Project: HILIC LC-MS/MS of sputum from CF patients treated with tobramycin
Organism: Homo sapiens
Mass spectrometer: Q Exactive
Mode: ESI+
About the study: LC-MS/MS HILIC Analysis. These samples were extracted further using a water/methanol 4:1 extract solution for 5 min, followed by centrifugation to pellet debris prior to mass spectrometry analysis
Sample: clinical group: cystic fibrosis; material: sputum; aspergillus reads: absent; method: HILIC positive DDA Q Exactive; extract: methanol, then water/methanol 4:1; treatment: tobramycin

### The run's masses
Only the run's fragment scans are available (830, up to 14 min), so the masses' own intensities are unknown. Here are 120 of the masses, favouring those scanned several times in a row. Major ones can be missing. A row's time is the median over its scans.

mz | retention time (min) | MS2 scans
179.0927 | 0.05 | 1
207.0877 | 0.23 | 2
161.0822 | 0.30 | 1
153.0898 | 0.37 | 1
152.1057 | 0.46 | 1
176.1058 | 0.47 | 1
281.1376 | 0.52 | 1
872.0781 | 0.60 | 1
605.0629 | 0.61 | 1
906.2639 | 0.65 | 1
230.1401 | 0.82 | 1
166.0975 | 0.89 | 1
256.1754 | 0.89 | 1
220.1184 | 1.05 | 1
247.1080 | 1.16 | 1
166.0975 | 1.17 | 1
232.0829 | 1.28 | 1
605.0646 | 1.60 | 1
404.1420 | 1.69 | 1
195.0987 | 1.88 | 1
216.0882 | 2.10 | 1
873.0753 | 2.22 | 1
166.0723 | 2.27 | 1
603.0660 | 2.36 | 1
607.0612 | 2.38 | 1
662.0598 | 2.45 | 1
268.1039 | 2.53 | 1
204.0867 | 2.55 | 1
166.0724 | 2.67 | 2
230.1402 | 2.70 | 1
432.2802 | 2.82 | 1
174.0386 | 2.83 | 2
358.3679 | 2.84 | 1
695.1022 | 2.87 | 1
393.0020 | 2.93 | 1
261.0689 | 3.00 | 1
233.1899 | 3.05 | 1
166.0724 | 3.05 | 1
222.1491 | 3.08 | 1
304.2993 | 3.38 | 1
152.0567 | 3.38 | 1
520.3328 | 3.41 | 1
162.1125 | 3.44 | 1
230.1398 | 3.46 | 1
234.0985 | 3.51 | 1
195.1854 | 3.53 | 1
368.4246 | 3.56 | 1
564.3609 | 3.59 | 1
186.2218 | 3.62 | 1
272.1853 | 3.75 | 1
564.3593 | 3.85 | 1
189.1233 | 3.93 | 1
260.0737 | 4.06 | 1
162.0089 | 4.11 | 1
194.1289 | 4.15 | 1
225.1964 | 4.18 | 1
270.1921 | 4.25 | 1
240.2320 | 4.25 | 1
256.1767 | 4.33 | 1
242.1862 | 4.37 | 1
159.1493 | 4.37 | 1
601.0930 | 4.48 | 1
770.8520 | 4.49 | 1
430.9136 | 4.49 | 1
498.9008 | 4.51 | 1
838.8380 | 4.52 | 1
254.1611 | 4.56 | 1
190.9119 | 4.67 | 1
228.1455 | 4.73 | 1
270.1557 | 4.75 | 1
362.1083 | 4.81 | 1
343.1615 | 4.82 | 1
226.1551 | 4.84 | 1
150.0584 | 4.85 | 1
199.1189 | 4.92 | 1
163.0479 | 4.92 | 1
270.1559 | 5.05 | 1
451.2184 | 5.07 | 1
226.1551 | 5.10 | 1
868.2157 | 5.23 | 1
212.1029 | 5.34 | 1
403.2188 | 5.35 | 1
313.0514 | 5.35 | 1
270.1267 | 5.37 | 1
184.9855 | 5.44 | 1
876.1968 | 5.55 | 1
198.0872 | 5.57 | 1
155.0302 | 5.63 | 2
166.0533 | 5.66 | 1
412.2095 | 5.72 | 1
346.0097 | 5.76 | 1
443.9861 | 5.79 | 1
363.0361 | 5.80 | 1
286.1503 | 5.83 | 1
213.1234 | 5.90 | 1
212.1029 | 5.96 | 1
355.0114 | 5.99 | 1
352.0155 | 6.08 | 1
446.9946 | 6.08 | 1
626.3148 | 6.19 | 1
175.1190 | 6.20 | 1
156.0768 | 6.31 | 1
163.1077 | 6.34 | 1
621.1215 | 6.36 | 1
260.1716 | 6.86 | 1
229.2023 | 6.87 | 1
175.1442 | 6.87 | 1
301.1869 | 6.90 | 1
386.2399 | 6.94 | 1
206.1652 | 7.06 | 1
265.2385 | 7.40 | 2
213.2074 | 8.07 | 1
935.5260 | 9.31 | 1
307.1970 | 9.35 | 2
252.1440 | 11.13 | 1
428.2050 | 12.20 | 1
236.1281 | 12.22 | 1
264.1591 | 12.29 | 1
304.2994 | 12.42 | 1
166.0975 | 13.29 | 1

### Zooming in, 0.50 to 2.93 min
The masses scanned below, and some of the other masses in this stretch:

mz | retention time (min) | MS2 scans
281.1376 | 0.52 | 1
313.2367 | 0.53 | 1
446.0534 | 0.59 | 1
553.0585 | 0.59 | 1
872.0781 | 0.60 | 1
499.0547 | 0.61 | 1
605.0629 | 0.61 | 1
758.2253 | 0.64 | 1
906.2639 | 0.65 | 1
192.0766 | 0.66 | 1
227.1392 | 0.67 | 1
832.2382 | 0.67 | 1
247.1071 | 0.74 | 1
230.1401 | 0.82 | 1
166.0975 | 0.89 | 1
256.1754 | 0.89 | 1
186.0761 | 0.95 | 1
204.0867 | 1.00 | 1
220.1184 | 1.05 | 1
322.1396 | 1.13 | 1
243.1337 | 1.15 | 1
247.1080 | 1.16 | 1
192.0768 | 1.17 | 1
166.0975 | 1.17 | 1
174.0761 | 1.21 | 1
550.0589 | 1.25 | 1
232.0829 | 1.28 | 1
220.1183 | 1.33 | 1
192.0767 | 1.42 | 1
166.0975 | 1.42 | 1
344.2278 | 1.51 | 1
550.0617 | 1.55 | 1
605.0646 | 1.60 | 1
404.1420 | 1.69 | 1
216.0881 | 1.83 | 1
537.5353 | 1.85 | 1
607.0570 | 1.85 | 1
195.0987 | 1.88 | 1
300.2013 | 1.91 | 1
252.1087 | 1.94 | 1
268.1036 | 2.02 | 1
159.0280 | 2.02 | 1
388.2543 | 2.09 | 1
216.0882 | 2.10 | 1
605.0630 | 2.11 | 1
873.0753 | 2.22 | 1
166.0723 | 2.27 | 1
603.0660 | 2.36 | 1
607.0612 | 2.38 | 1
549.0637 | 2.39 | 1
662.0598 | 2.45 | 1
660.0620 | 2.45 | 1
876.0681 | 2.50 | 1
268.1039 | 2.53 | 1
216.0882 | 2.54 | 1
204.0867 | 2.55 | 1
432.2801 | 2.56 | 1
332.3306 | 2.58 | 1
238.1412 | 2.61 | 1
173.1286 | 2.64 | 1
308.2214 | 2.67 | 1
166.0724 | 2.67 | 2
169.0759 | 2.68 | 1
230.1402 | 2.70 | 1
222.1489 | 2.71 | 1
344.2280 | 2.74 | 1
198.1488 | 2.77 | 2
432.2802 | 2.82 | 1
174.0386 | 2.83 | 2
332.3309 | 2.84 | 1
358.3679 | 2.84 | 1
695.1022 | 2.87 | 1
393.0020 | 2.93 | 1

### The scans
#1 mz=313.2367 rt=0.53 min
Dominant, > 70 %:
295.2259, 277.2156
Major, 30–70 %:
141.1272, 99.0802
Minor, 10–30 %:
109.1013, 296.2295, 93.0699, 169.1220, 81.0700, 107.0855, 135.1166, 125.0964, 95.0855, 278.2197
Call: Composition C18H33O4+; not identified further.
Assigned peaks: 295.2259 C18H31O3+ (loss of H2O); 277.2156 C18H29O2+ (loss of 2 H2O); 169.1220 C10H17O2+; 141.1272 C9H17O+; 135.1166 C10H15+; 125.0964 C8H13O+; 109.1013 C8H13+; 107.0855 C8H11+; 99.0802 C6H11O+; 95.0855 C7H11+; 93.0699 C7H9+; 81.0700 C6H9+

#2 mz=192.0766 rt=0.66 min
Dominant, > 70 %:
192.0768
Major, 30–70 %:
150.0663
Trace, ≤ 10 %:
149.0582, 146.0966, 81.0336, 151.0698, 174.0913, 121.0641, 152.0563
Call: C9H10N3O2+; most likely C9H9N3O2 as [M+H]+. No structure assigned.
Assigned peaks: 192.0768 C9H10N3O2+ (precursor); 150.0663 C7H8N3O+ (loss of C2H2O); 149.0582 C7H7N3O+•; 121.0641 C8H9O+ (loss of CHN3O); 81.0336 C5H5O+
Chance of each structure for C9H9N3O2 [M+H]+: CC(=O)Cc1cnc2cc[nH]c(=O)n12 (in silico) (14%); N-(2-oxo-1,3-dihydrobenzimidazol-5-yl)acetamide, CC(=O)Nc1ccc2[nH]c(=O)[nH]c2c1 (3%); something else (83%)

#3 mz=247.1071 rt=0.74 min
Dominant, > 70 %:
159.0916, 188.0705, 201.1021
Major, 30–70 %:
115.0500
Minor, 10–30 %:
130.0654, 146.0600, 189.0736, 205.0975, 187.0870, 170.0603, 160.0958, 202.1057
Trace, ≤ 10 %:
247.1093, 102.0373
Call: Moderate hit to N-Acetyltryptophan, CC(O)=NC(Cc1c[nH]c2ccccc12)C(=O)O; C13H14N2O3 as [M+H]+. The formula is firmer than the structure.
Assigned peaks: 247.1093 C13H15N2O3+ (precursor); 205.0975 C11H13N2O2+ (loss of C2H2O); 201.1021 C12H13N2O+ (loss of CH2O2); 188.0705 C11H10NO2+ (loss of C2H5NO); 187.0870 C11H11N2O+ (loss of C2H4O2); 170.0603 C11H8NO+ (loss of C2H7NO2); 159.0916 C10H11N2+ (loss of C3H4O3); 146.0600 C9H8NO+; 130.0654 C9H8N+

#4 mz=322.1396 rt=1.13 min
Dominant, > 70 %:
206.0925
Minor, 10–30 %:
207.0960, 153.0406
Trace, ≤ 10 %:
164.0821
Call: Tentative formulas, best first: C15H20N3O5+, score 0.30. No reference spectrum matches.

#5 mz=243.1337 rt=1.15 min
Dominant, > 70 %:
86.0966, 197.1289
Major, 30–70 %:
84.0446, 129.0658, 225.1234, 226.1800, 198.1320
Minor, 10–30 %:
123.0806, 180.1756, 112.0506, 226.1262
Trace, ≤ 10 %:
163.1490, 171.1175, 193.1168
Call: C11H19N2O4+; most likely C11H18N2O4 as [M+H]+. No structure assigned.
Assigned peaks: 225.1234 C11H17N2O3+ (loss of H2O); 197.1289 C10H17N2O2+ (loss of CH2O2); 129.0658 C5H9N2O2+; 123.0806 C8H11O+; 86.0966 C5H12N+; 84.0446 C4H6NO+
Chance of each structure for C11H18N2O4 [M+H]+: 3-(5-butan-2-yl-3,6-dioxopiperazin-2-yl)propanoic acid, CCC(C)C1NC(=O)C(CCC(=O)O)NC1=O (7%); PyroglutamylIsoleucine, CCC(C)C(NC(=O)C1CCC(=O)N1)C(=O)O (6%); Pyroglutamylleucine, CC(C)CC(NC(=O)C1CCC(=O)N1)C(=O)O (5%); something else (82%)

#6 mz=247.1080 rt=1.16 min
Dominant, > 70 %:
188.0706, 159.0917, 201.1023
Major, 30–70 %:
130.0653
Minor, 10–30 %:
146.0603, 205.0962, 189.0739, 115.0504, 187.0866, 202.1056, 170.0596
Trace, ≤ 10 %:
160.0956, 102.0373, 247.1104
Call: C13H14N2O3, seen as [M+H]+. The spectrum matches N-Acetyltryptophan, CC(O)=NC(Cc1c[nH]c2ccccc12)C(=O)O (MSI level 2).
Assigned peaks: 247.1104 C13H15N2O3+ (precursor); 205.0962 C11H13N2O2+ (loss of C2H2O); 201.1023 C12H13N2O+ (loss of CH2O2); 188.0706 C11H10NO2+ (loss of C2H5NO); 187.0866 C11H11N2O+ (loss of C2H4O2); 170.0596 C11H8NO+ (loss of C2H7NO2); 159.0917 C10H11N2+ tryptophan immonium; 146.0603 C9H8NO+; 130.0653 C9H8N+ indolylmethyl (quinolinium)

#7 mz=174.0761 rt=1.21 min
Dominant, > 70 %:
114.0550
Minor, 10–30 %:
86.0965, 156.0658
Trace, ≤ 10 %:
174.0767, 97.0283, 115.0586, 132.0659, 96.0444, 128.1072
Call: Composition C7H12NO4+; not identified further.
Assigned peaks: 174.0767 C7H12NO4+ (precursor); 156.0658 C7H10NO3+ (loss of H2O); 132.0659 C5H10NO3+ (loss of C2H2O); 114.0550 C5H8NO2+ (loss of C2H4O2); 97.0283 C5H5O2+ (loss of C2H7NO2); 96.0444 C5H6NO+ (loss of C2H6O3); 86.0965 C5H12N+ (loss of C2O4)

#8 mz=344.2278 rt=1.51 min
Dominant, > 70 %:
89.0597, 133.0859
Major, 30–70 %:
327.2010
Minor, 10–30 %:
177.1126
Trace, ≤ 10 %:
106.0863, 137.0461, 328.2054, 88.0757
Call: [M+NH4]+ of C14H30O8; best candidate, uncertain: heptaethylene glycol, OCCOCCOCCOCCOCCOCCOCCO. Class: Organooxygen compounds.
Assigned peaks: 327.2010 C14H31O8+ (loss of NH3); 177.1126 C8H17O4+; 133.0859 C6H13O3+; 89.0597 C4H9O2+
Chance of each structure for C14H30O8 [M+NH4]+: heptaethylene glycol, OCCOCCOCCOCCOCCOCCOCCO (66%); something else (34%)

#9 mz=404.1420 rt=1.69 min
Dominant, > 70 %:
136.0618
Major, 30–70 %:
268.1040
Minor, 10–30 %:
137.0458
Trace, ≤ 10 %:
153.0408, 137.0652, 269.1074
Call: Small ions: 137.0458 C5H5N4O+, 136.0618 C5H6N5+. Tentative formulas, best first: C15H18N9O5+, score 0.15; C14H22N5O9+, score 0.10; C15H26N5O4S2+, score 0.10. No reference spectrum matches.

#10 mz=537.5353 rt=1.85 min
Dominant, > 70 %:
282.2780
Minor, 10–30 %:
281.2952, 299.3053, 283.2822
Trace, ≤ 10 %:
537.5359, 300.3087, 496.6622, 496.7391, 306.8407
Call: C34H69N2O2+; most likely C34H68N2O2 as [M+H]+. No structure assigned.

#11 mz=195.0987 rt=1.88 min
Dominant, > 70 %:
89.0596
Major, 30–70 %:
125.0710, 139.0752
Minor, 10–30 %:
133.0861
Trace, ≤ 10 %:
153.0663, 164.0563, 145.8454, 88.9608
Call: Best ion formula, uncertain: C7H11N6O+. This ion alone may not settle the call.

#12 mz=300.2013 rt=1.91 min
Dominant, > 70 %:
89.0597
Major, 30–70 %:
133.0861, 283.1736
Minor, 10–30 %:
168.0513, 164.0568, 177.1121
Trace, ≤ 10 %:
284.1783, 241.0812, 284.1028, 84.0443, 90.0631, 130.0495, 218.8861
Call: [M+NH4]+ of C12H26O7; best candidate, uncertain: Hexaethylene glycol, OCCOCCOCCOCCOCCOCCO.
Assigned peaks: 133.0861 C6H13O3+; 89.0597 C4H9O2+
Chance of each structure for C12H26O7 [M+NH4]+: Hexaethylene glycol, OCCOCCOCCOCCOCCOCCO (63%); something else (37%)

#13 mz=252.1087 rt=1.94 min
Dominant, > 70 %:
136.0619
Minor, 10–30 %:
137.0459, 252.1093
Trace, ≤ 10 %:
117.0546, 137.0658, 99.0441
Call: [M+H]+ of C10H13N5O3; best candidate, uncertain: Deoxyadenosine, Nc1ncnc2c1ncn2C1CC(O)C(CO)O1.
Assigned peaks: 252.1093 C10H14N5O3+ (precursor); 137.0459 C5H5N4O+; 136.0619 C5H6N5+; 117.0546 C5H9O3+; 99.0441 C5H7O2+
Chance of each structure for C10H13N5O3 [M+H]+: Deoxyadenosine, Nc1ncnc2c1ncn2C1CC(O)C(CO)O1 (54%); 5'-deoxyadenosine, CC1OC(n2cnc3c(N)ncnc32)C(O)C1O (4%); cordycepin, Nc1ncnc2c1ncn2C1OC(CO)CC1O (4%); something else (38%)

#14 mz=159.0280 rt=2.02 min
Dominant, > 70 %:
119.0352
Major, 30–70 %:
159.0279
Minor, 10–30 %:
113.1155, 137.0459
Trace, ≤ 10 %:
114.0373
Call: Small ions: 119.0352 C5H3N4+. Formula: undetermined. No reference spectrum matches.

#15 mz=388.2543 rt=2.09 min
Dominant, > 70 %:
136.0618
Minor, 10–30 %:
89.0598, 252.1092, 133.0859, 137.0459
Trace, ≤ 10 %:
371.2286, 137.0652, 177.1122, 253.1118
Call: Best ion formula, uncertain: C16H38NO9+.

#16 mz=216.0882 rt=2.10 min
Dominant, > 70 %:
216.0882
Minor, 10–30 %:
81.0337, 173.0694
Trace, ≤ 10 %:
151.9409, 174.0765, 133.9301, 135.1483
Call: Best ion formula, uncertain: C10H10N5O+.
Assigned peaks: 216.0882 C10H10N5O+ (precursor); 174.0765 C8H8N5+ (loss of C2H2O); 173.0694 C8H7N5+•; 81.0337 C5H5O+
Chance of each structure for C10H9N5O [M+H]+: 1-(1H-imidazo[2,1-f]purin-7-yl)propan-2-one, CC(=O)Cc1cnc2c3[nH]cnc3ncn12 (26%); kinetin, c1coc(CNc2[nH]cnc3ncnc2-3)c1 (17%); 8-(5-methylfuran-2-yl)-7H-purin-6-amine, Cc1ccc(-c2nc3ncnc(N)c3[nH]2)o1 (4%); something else (53%)

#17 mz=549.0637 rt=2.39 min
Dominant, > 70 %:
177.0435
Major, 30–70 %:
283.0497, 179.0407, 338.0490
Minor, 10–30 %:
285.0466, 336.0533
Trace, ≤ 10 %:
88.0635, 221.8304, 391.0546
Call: Tentative formulas, best first: C14H23N4O15P2+, score 0.10. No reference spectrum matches.

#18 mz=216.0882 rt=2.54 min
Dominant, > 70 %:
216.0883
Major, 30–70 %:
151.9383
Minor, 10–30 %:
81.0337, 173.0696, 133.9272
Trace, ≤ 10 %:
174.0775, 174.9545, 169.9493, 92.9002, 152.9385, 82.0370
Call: Composition C10H10N5O+; not identified further.

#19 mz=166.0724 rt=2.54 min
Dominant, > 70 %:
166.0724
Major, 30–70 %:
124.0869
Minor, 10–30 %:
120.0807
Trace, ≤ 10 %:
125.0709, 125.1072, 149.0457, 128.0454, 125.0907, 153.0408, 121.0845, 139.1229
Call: Best ion formula, uncertain: C6H8N5O+.

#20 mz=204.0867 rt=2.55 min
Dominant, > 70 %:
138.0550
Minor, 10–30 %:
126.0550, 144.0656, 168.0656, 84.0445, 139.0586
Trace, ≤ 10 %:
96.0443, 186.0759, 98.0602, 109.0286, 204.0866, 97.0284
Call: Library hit: N-acetylglucosamine; C8H15NO6; [M+H-H2O]+; CC(=O)NC1C(O)OC(CO)C(O)C1O. The spectrum does not separate it from N-Acetyl-D-Mannosamine (CC(O)=NC(C=O)C(O)C(O)C(O)CO).
Assigned peaks: 204.0866 C8H14NO5+ (precursor); 186.0759 C8H12NO4+ (loss of H2O); 168.0656 C8H10NO3+ (loss of 2 H2O); 144.0656 C6H10NO3+ (loss of C2H4O2); 138.0550 C7H8NO2+; 126.0550 C6H8NO2+ (loss of C2H6O3); 109.0286 C6H5O2+; 98.0602 C5H8NO+; 97.0284 C5H5O2+; 96.0443 C5H6NO+; 84.0445 C4H6NO+

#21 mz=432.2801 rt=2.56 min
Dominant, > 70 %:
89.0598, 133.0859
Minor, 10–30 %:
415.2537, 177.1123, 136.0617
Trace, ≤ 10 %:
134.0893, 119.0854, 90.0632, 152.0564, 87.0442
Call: Likely Nonaethylene glycol, OCCOCCOCCOCCOCCOCCOCCOCCOCCO (C18H38O10, [M+NH4]+).
Assigned peaks: 415.2537 C18H39O10+ (loss of NH3); 177.1123 C8H17O4+; 133.0859 C6H13O3+; 119.0854 C9H11+; 89.0598 C4H9O2+
Chance of each structure for C18H38O10 [M+NH4]+: Nonaethylene glycol, OCCOCCOCCOCCOCCOCCOCCOCCOCCO (86%); something else (14%)

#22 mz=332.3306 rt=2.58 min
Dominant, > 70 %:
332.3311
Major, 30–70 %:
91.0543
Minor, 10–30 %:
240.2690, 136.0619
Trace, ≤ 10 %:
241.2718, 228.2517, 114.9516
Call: Benzyl-dimethyl-tetradecylammonium, CCCCCCCCCCCCCC[N+](C)(C)Cc1ccccc1 or a close isomer (C23H42N, [M]+).
Assigned peaks: 332.3311 C23H42N+ (precursor); 240.2690 C16H34N+ (loss of C7H8); 91.0543 C7H7+

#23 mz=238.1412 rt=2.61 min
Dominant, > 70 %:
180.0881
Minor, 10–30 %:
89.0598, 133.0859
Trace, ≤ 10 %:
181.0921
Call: Small ions: 133.0859 C6H13O3+, 89.0598 C4H9O2+. Formula: undetermined. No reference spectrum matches.

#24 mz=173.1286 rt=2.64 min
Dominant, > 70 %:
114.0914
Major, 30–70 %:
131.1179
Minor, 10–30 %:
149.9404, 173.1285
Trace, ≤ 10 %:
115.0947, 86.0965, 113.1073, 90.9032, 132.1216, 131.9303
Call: C8H16N2O2, seen as [M+H]+. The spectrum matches N-(4-acetamidobutyl)acetamide, CC(=O)NCCCCNC(C)=O (MSI level 2).
Assigned peaks: 173.1285 C8H17N2O2+ (precursor); 131.1179 C6H15N2O+ (loss of C2H2O); 114.0914 C6H12NO+ (loss of C2H5NO); 113.1073 C6H13N2+ (loss of C2H4O2); 86.0965 C5H12N+ (loss of C3H5NO2)

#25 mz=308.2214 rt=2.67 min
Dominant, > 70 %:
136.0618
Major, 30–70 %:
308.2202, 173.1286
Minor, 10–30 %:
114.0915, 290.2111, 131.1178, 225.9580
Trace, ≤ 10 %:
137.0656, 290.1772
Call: Best ion formula, uncertain: C18H30NO3+. This scan alone may not settle the call. Much of the strong signal is not assigned to this ion.

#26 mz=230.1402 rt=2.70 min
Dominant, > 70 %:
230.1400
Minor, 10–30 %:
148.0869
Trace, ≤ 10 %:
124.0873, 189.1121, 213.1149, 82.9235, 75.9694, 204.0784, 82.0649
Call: Composition C12H16N5+; not identified further.
Assigned peaks: 230.1400 C12H16N5+ (precursor); 148.0869 C8H10N3+ (loss of C4H6N2); 124.0873 C6H10N3+; 82.0649 C5H8N+

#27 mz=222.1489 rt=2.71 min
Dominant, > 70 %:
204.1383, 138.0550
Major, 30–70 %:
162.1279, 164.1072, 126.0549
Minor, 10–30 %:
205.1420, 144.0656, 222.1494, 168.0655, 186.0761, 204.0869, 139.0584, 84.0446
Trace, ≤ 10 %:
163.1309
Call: Composition C13H20NO2+; not identified further.
Assigned peaks: 222.1494 C13H20NO2+ (precursor); 204.1383 C13H18NO+ (loss of H2O); 164.1072 C10H14NO+ (loss of C3H6O); 162.1279 C11H16N+ (loss of C2H4O2); 138.0550 C7H8NO2+ (loss of C6H12); 126.0549 C6H8NO2+ (loss of C7H12); 84.0446 C4H6NO+

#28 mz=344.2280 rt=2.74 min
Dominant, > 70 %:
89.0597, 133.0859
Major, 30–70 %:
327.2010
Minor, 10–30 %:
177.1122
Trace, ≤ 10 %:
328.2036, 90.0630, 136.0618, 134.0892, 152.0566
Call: [M+NH4]+ of C14H30O8; best candidate, uncertain: heptaethylene glycol, OCCOCCOCCOCCOCCOCCOCCO.
Assigned peaks: 327.2010 C14H31O8+ (loss of NH3); 177.1122 C8H17O4+; 133.0859 C6H13O3+; 89.0597 C4H9O2+
Chance of each structure for C14H30O8 [M+NH4]+: heptaethylene glycol, OCCOCCOCCOCCOCCOCCOCCO (66%); something else (34%)

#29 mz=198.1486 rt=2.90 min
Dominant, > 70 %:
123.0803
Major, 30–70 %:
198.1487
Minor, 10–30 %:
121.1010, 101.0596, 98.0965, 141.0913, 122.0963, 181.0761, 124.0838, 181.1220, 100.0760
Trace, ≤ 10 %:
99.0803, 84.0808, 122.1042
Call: Composition C11H20NO2+; not identified further.
Assigned peaks: 198.1487 C11H20NO2+ (precursor); 181.1220 C11H17O2+ (loss of NH3); 141.0913 C8H13O2+ (loss of C3H7N); 123.0803 C8H11O+ (loss of C3H9NO); 122.0963 C8H12N+ (loss of C3H8O2); 121.1010 C9H13+ (loss of C2H7NO2); 101.0596 C5H9O2+ (loss of C6H11N); 100.0760 C5H10NO+ (loss of C6H10O); 98.0965 C6H12N+

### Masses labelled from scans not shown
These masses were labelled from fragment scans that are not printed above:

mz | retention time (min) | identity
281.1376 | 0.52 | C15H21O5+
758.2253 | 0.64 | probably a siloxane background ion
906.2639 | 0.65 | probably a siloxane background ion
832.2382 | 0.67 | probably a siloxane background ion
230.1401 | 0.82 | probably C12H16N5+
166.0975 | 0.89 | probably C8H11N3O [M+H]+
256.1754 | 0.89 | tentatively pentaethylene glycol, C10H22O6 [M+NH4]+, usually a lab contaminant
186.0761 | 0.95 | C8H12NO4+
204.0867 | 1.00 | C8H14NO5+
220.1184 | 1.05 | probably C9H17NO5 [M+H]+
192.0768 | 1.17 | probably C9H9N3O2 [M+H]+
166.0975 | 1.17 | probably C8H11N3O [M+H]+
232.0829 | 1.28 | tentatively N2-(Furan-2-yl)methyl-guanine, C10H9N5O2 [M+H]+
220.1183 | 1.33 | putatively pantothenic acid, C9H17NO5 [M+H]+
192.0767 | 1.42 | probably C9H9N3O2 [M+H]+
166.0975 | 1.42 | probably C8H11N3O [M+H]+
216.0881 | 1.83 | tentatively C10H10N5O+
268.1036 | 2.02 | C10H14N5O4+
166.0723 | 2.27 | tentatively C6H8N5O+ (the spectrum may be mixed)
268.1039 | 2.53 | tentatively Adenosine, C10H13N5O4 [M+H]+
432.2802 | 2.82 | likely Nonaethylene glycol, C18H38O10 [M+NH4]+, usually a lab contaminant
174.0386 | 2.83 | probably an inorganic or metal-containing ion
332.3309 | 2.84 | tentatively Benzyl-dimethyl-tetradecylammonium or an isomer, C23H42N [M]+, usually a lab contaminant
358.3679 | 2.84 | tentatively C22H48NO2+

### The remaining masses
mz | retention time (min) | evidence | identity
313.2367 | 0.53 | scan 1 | C18H33O4+
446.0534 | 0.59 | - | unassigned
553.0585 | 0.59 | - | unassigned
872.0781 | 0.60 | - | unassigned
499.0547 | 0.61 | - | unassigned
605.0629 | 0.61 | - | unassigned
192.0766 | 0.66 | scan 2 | probably C9H9N3O2 [M+H]+
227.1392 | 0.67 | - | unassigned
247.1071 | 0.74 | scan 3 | tentatively N-Acetyltryptophan or an isomer, C13H14N2O3 [M+H]+
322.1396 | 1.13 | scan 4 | unassigned
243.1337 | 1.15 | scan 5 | probably C11H18N2O4 [M+H]+
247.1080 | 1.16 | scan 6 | putatively N-Acetyltryptophan, C13H14N2O3 [M+H]+
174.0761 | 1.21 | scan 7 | C7H12NO4+
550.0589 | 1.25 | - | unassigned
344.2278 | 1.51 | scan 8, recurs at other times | tentatively heptaethylene glycol, C14H30O8 [M+NH4]+, usually a lab contaminant (perhaps background, or a peak's tail)
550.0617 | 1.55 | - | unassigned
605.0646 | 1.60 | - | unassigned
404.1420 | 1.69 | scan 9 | unassigned
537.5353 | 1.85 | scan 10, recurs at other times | probably C34H68N2O2 [M+H]+ (perhaps background, or a peak's tail)
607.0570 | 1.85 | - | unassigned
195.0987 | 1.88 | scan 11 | tentatively C7H11N6O+
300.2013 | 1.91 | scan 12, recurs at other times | tentatively Hexaethylene glycol, C12H26O7 [M+NH4]+, usually a lab contaminant (perhaps background, or a peak's tail)
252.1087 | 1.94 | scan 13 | tentatively Deoxyadenosine, C10H13N5O3 [M+H]+
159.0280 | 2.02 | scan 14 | unassigned
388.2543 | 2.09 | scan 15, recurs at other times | tentatively C16H38NO9+ (perhaps background, or a peak's tail)
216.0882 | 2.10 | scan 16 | tentatively C10H10N5O+
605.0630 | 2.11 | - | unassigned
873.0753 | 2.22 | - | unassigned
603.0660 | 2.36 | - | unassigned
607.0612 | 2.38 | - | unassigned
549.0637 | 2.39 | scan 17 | unassigned
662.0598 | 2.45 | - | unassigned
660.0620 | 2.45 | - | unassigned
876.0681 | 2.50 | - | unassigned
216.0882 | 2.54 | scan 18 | probably C10H10N5O+
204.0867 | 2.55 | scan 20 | putatively N-acetylglucosamine or an isomer, C8H15NO6 [M+H-H2O]+
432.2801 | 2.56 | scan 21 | likely Nonaethylene glycol, C18H38O10 [M+NH4]+, usually a lab contaminant
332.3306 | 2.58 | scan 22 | Benzyl-dimethyl-tetradecylammonium or an isomer, C23H42N [M]+, usually a lab contaminant
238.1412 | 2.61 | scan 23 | unassigned
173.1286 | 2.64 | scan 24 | putatively N-(4-acetamidobutyl)acetamide, C8H16N2O2 [M+H]+
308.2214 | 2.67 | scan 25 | tentatively C18H30NO3+ (the spectrum may be mixed)
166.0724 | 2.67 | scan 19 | tentatively C6H8N5O+
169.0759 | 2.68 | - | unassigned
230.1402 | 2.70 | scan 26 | C12H16N5+
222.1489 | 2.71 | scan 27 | C13H20NO2+
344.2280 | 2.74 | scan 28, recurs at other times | tentatively heptaethylene glycol, C14H30O8 [M+NH4]+, usually a lab contaminant (perhaps background, or a peak's tail)
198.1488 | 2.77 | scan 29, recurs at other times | C11H20NO2+ (perhaps background, or a peak's tail)
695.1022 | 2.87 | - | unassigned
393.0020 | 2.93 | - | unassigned